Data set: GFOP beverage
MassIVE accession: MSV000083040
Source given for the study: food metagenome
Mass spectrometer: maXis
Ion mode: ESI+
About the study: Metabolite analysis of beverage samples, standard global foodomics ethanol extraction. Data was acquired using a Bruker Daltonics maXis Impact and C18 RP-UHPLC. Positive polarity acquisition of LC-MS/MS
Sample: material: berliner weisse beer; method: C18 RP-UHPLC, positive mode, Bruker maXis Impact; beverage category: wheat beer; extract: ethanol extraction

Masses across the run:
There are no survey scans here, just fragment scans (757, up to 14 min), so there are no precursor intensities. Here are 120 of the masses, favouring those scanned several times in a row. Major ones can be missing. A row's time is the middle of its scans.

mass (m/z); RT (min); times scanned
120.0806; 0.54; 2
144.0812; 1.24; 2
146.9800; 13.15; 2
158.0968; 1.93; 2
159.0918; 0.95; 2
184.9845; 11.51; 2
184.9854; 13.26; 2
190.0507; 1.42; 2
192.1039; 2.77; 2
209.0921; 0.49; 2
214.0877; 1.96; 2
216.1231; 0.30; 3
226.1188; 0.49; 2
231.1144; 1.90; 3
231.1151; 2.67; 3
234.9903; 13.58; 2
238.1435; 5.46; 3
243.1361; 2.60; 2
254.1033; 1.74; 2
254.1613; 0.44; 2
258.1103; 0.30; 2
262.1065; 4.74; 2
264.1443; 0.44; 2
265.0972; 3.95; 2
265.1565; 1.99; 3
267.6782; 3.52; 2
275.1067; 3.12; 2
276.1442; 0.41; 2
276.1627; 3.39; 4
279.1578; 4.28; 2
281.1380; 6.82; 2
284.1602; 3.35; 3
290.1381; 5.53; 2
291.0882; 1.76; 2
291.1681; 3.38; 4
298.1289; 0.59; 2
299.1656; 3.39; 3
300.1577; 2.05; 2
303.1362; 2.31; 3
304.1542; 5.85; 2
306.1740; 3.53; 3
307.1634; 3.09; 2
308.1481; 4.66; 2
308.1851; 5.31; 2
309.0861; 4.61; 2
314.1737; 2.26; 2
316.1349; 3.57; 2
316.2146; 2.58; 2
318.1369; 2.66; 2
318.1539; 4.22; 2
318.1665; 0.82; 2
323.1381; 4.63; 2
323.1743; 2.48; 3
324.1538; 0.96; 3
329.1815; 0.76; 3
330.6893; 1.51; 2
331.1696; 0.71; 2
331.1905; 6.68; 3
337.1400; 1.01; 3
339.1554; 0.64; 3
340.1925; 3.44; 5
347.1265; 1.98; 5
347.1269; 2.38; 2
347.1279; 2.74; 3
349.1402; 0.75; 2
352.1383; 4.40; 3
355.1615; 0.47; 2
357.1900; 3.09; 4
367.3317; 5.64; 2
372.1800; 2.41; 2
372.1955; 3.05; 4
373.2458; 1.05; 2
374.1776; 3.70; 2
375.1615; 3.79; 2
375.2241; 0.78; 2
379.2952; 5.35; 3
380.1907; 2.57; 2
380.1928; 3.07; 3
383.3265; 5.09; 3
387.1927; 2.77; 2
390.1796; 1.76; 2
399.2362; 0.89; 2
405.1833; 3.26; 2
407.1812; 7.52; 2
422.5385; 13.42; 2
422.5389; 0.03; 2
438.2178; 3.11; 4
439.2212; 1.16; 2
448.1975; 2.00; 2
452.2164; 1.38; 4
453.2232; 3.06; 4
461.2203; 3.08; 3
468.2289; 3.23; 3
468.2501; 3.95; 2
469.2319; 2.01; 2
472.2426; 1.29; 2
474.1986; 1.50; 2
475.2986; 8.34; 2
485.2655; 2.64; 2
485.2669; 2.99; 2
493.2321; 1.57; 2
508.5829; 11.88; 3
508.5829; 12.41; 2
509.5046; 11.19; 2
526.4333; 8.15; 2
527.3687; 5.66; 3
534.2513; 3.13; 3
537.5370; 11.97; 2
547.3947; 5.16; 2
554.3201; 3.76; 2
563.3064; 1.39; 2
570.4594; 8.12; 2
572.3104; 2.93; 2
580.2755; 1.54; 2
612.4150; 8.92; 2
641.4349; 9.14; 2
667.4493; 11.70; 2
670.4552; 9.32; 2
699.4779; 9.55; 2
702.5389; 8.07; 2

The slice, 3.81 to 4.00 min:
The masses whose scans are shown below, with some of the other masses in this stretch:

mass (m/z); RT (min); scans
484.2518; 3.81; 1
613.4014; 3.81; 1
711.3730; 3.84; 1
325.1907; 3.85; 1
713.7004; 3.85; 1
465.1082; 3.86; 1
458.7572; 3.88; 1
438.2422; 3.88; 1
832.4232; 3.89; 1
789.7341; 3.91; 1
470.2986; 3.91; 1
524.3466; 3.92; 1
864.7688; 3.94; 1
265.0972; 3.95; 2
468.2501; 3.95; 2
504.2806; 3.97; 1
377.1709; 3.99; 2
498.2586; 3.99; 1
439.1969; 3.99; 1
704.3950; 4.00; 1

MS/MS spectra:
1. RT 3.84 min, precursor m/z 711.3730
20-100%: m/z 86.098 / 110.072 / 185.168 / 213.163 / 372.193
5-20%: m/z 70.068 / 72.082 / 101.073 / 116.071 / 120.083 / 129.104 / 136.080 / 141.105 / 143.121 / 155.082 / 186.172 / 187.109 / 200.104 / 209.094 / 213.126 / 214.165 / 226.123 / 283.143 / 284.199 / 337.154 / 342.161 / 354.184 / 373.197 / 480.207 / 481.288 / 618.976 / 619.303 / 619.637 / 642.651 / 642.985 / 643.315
By mass alone: 116.071 C5H10NO2+, 86.098 C5H12N+, 72.082 C4H10N+. No confident formula. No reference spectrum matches.

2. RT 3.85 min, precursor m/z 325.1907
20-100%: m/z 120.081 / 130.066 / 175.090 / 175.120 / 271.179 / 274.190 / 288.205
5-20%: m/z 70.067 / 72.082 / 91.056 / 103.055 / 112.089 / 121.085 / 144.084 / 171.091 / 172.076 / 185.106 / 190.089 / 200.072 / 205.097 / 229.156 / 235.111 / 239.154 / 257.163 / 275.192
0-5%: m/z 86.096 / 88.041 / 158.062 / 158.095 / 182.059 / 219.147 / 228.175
By mass alone: 130.066 C9H8N+, 120.081 C8H10N+, 103.055 C8H7+, 72.082 C4H10N+, 70.067 C4H8N+. No confident formula. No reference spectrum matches.

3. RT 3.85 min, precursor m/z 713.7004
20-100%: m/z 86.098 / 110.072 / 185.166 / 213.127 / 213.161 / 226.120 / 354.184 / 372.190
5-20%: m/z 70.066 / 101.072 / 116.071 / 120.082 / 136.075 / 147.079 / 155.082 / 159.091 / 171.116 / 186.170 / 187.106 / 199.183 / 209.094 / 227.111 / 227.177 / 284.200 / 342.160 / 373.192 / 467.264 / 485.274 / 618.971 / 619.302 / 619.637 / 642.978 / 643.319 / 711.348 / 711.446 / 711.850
By mass alone: 116.071 C5H10NO2+, 101.072 C4H9N2O+, 86.098 C5H12N+, 70.066 C4H8N+. No confident formula. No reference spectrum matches.

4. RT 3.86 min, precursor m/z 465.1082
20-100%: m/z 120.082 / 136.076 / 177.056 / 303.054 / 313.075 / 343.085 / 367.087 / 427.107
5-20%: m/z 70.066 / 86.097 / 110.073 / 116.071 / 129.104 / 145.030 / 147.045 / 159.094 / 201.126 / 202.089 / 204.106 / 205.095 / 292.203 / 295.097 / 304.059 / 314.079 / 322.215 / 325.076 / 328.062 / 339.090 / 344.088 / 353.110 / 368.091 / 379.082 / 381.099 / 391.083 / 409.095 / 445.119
Mass differences fit C6H10O5 to 303.054. By mass alone: 129.104 C6H13N2O+, 120.082 C8H10N+, 116.071 C5H10NO2+, 86.097 C5H12N+, 70.066 C4H8N+. Formula candidates: C19H21N4O8S+ 0.09. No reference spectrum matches.

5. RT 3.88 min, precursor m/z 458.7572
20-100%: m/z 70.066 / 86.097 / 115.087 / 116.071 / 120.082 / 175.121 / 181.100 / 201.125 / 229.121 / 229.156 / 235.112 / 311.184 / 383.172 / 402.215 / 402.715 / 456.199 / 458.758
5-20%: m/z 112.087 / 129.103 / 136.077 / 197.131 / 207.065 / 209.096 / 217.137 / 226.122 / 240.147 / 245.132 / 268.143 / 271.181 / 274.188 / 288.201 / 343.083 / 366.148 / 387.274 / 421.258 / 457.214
By mass alone: 116.071 C5H10NO2+, 115.087 C5H11N2O+, 86.097 C5H12N+, 70.066 C4H8N+. No confident formula. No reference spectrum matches.

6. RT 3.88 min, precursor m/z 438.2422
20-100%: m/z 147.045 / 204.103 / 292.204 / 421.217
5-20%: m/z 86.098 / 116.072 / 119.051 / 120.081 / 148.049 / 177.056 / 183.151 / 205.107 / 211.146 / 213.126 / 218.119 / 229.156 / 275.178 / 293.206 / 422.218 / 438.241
[M+H]+ of C25H31N3O4, probably Dicoumaroyl Spermidine, O=C(C=Cc1ccc(O)cc1)NCCCCNCCCNC(=O)C=Cc1ccc(O)cc1.
Annotated peaks: 86.098 C5H12N+; 116.072 C5H10NO2+; 120.081 C8H10N+; 147.045 C9H7O2+ coumaroyl acylium; 177.056 C10H9O3+; 204.103 C12H14NO2+ (piece *CCCNC(=O)C=Cc1ccc(O)cc1); 211.146 C11H19N2O2+; 213.126 C15H17O+; 218.119 C13H16NO2+ (piece *CCCCNC(=O)C=Cc1ccc(O)cc1); 229.156 C11H21N2O3+; 438.241 C25H32N3O4+ precursor
Candidates for C25H31N3O4 [M+H]+, with the chance of each: Dicoumaroyl Spermidine, O=C(C=Cc1ccc(O)cc1)NCCCCNCCCNC(=O)C=Cc1ccc(O)cc1, p=74%; O=C1CC(c2ccc(O)cc2)NCCCN(C(=O)C=Cc2ccc(O)cc2)CCCCN1, p=7%; something else, p=19%

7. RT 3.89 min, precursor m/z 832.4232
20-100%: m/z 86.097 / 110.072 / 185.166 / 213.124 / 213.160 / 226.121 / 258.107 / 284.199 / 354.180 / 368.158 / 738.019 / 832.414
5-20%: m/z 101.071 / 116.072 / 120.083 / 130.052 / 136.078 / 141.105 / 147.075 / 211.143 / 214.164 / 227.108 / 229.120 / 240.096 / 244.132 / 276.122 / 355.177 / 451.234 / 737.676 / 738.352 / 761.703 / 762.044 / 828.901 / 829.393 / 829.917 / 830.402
By mass alone: 101.071 C4H9N2O+, 86.097 C5H12N+. No confident formula. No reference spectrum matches.

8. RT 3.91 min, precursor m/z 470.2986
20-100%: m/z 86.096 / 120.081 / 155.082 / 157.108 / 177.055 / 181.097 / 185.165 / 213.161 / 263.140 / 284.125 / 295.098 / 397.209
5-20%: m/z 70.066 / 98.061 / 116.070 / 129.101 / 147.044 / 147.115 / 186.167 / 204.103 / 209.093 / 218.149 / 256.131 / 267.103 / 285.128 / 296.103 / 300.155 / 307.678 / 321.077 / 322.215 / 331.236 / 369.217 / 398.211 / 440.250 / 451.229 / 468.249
By mass alone: 120.081 C8H10N+, 116.070 C5H10NO2+, 86.096 C5H12N+, 70.066 C4H8N+. No confident formula. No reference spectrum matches.

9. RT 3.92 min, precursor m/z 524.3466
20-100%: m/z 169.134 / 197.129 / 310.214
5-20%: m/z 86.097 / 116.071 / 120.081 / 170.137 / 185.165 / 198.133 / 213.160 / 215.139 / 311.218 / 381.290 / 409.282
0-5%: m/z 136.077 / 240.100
Ion C26H46N5O6+, likely [M+H]+ of C26H45N5O6; structure open.
Annotated peaks: 86.097 C5H12N+; 116.071 C5H10NO2+; 120.081 C8H10N+; 136.077 C8H10NO+; 169.134 C9H17N2O+; 185.165 C10H21N2O+; 197.129 C10H17N2O2+; 213.160 C11H21N2O2+; 215.139 C10H19N2O3+; 310.214 C16H28N3O3+; 409.282 C21H37N4O4+
Candidates for C26H45N5O6 [M+H]+, with the chance of each: CC(C)CC(NC(=O)C(N)C(C)C)C(=O)N1CCCC1C(=O)NC(C(=O)N1CCCC1C(=O)O)C(C)C, p=45%; CCC(C)C(NC(=O)C(N)C(C)C)C(=O)N1CCCC1C(=O)NC(C(=O)N1CCCC1C(=O)O)C(C)C (in silico), p=5%; something else, p=50%

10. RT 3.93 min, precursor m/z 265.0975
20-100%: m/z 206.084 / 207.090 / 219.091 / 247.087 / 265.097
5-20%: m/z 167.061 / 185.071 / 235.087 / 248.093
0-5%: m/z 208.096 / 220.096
[M+H]+ of C16H12N2O2, probably Perlolyrine, OCc1ccc(-c2nccc3c2[nH]c2ccccc23)o1.
Annotated peaks: 167.061 C11H7N2+ (piece *c1nccc2c1[nH]c1ccccc12); 185.071 C11H9N2O+ loss of C5H4O; 219.091 C15H11N2+ loss of CH2O2; 235.087 C15H11N2O+ loss of CH2O; 247.087 C16H11N2O+ loss of H2O; 265.097 C16H13N2O2+ precursor
Candidates for C16H12N2O2 [M+H]+, with the chance of each: Perlolyrine, OCc1ccc(-c2nccc3c2[nH]c2ccccc23)o1, p=74%; something else, p=26%

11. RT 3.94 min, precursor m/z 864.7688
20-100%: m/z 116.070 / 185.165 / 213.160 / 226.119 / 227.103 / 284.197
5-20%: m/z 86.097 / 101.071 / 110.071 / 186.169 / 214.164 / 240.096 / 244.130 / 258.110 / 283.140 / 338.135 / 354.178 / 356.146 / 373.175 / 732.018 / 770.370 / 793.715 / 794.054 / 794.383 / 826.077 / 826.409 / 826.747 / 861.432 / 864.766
By mass alone: 116.070 C5H10NO2+, 101.071 C4H9N2O+, 86.097 C5H12N+. No confident formula. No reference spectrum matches.

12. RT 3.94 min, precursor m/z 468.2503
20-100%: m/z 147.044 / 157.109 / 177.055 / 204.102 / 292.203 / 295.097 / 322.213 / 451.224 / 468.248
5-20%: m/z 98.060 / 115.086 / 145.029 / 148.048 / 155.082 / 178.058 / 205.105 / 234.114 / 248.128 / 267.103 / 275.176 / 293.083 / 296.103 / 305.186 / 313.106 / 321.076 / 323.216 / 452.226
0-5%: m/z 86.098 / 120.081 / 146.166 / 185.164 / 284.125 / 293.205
Composition C26H34N3O5+; not identified further.
Annotated peaks: 86.098 C5H12N+; 98.060 C5H8NO+; 115.086 C5H11N2O+; 120.081 C8H10N+; 145.029 C9H5O2+; 146.166 C7H20N3+; 147.044 C9H7O2+; 155.082 C7H11N2O2+; 177.055 C10H9O3+; 185.164 C10H21N2O+; 204.102 C12H14NO2+; 234.114 C13H16NO3+; 248.128 C14H18NO3+; 267.103 C17H15O3+; 275.176 C16H23N2O2+; 284.125 C12H18N3O5+; 293.083 C18H13O4+; 295.097 C18H15O4+; 305.186 C17H25N2O3+; 313.106 C18H17O5+; 322.213 C17H28N3O3+; 451.224 C26H31N2O5+ loss of NH3; 468.248 C26H34N3O5+ precursor

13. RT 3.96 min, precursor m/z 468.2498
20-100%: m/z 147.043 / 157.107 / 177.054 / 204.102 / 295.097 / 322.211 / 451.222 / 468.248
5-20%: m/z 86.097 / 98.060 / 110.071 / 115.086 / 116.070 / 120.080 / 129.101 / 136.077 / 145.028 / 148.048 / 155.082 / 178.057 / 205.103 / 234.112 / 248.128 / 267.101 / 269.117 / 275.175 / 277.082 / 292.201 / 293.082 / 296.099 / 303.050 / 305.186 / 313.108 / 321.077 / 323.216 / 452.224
Tentatively COc1cc(C=CC(=O)NCCCCN(CCCN)C(=O)C=Cc2ccc(O)cc2)ccc1O or a related isomer (C26H33N3O5, [M+H]+).
Annotated peaks: 86.097 C5H12N+; 98.060 C5H8NO+; 110.071 C5H8N3+; 115.086 C5H11N2O+; 116.070 C5H10NO2+; 120.080 C8H10N+; 129.101 C6H13N2O+; 136.077 C8H10NO+; 145.028 C9H5O2+; 155.082 C7H11N2O2+; 177.054 C10H9O3+; 204.102 C12H14NO2+; 234.112 C13H16NO3+; 248.128 C14H18NO3+; 267.101 C17H15O3+; 269.117 C17H17O3+; 275.175 C16H23N2O2+; 277.082 C13H13N2O5+; 292.201 C16H26N3O2+; 293.082 C18H13O4+; 295.097 C18H15O4+; 305.186 C17H25N2O3+; 313.108 C18H17O5+; 322.211 C17H28N3O3+; 451.222 C26H31N2O5+ loss of NH3; 468.248 C26H34N3O5+ precursor
Candidates for C26H33N3O5 [M+H]+, with the chance of each: COc1cc(C=CC(=O)NCCCCN(CCCN)C(=O)C=Cc2ccc(O)cc2)ccc1O, p=11%; COc1cc(C=CC(=O)NCCCCNCCCNC(=O)C=Cc2ccc(O)cc2)ccc1O, p=11%; COc1cc(C=CC(=O)N(CCCCN)CCCNC(=O)C=Cc2ccc(O)cc2)ccc1O, p=10%; COc1cc(C=CC(=O)NCCCNCCCCNC(=O)C=Cc2ccc(O)cc2)ccc1O, p=5%; something else, p=63%

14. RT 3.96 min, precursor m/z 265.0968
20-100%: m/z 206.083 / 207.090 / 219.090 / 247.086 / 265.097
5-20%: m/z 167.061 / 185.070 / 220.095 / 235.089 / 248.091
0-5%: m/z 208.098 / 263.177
[M+H]+ of C16H12N2O2, probably Perlolyrine, OCc1ccc(-c2nccc3c2[nH]c2ccccc23)o1.
Annotated peaks: 167.061 C11H7N2+ (piece *c1nccc2c1[nH]c1ccccc12); 185.070 C11H9N2O+ loss of C5H4O; 207.090 C14H11N2+ loss of C2H2O2; 219.090 C15H11N2+ loss of CH2O2; 235.089 C15H11N2O+ loss of CH2O; 247.086 C16H11N2O+ loss of H2O; 265.097 C16H13N2O2+ precursor
Candidates for C16H12N2O2 [M+H]+, with the chance of each: Perlolyrine, OCc1ccc(-c2nccc3c2[nH]c2ccccc23)o1, p=74%; something else, p=26%

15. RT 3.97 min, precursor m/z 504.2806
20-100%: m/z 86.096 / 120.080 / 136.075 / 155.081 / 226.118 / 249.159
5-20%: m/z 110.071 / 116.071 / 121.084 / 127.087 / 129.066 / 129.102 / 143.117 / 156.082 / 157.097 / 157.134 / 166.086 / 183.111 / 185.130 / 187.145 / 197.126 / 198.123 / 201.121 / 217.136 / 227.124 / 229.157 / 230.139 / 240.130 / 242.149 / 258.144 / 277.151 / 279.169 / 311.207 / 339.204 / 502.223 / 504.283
Best ion formula, uncertain: C25H38N5O6+.
Annotated peaks: 86.096 C5H12N+; 110.071 C5H8N3+; 116.071 C5H10NO2+; 120.080 C8H10N+; 127.087 C6H11N2O+; 129.066 C5H9N2O2+; 129.102 C6H13N2O+; 136.075 C8H10NO+; 143.117 C7H15N2O+; 155.081 C7H11N2O2+; 157.097 C7H13N2O2+; 157.134 C8H17N2O+; 166.086 C9H12NO2+; 185.130 C9H17N2O2+; 187.145 C9H19N2O2+; 197.126 C5H17N4O4+; 198.123 C9H16N3O2+; 226.118 C10H16N3O3+; 240.130 C6H18N5O5+; 242.149 C11H20N3O3+; 249.159 C14H21N2O2+; 258.144 C11H20N3O4+; 277.151 C10H21N4O5+; 311.207 C15H27N4O3+; 504.283 C25H38N5O6+ precursor

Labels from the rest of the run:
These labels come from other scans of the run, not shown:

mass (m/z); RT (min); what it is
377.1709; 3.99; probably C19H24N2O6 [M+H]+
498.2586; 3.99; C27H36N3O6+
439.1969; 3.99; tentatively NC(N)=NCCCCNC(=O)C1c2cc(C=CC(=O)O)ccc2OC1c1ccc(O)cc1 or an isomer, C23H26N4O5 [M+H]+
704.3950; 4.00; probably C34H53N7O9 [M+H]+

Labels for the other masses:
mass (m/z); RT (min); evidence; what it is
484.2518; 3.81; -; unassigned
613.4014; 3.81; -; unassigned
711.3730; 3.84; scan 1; unassigned
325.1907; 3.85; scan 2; unassigned
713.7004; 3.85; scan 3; unassigned
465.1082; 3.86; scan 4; unassigned
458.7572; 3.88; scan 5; unassigned
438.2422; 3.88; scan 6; likely Dicoumaroyl Spermidine, C25H31N3O4 [M+H]+
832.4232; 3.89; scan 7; unassigned
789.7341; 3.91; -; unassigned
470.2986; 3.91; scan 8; unassigned
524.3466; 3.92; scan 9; probably C26H45N5O6 [M+H]+
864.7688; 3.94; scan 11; unassigned
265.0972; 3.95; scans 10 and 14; likely Perlolyrine, C16H12N2O2 [M+H]+
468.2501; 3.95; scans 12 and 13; tentatively COc1cc(C=CC(=O)NCCCCN(CCCN)C(=O)C=Cc2ccc(O)cc2)ccc1O or an isomer, C26H33N3O5 [M+H]+
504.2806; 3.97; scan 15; tentatively C25H38N5O6+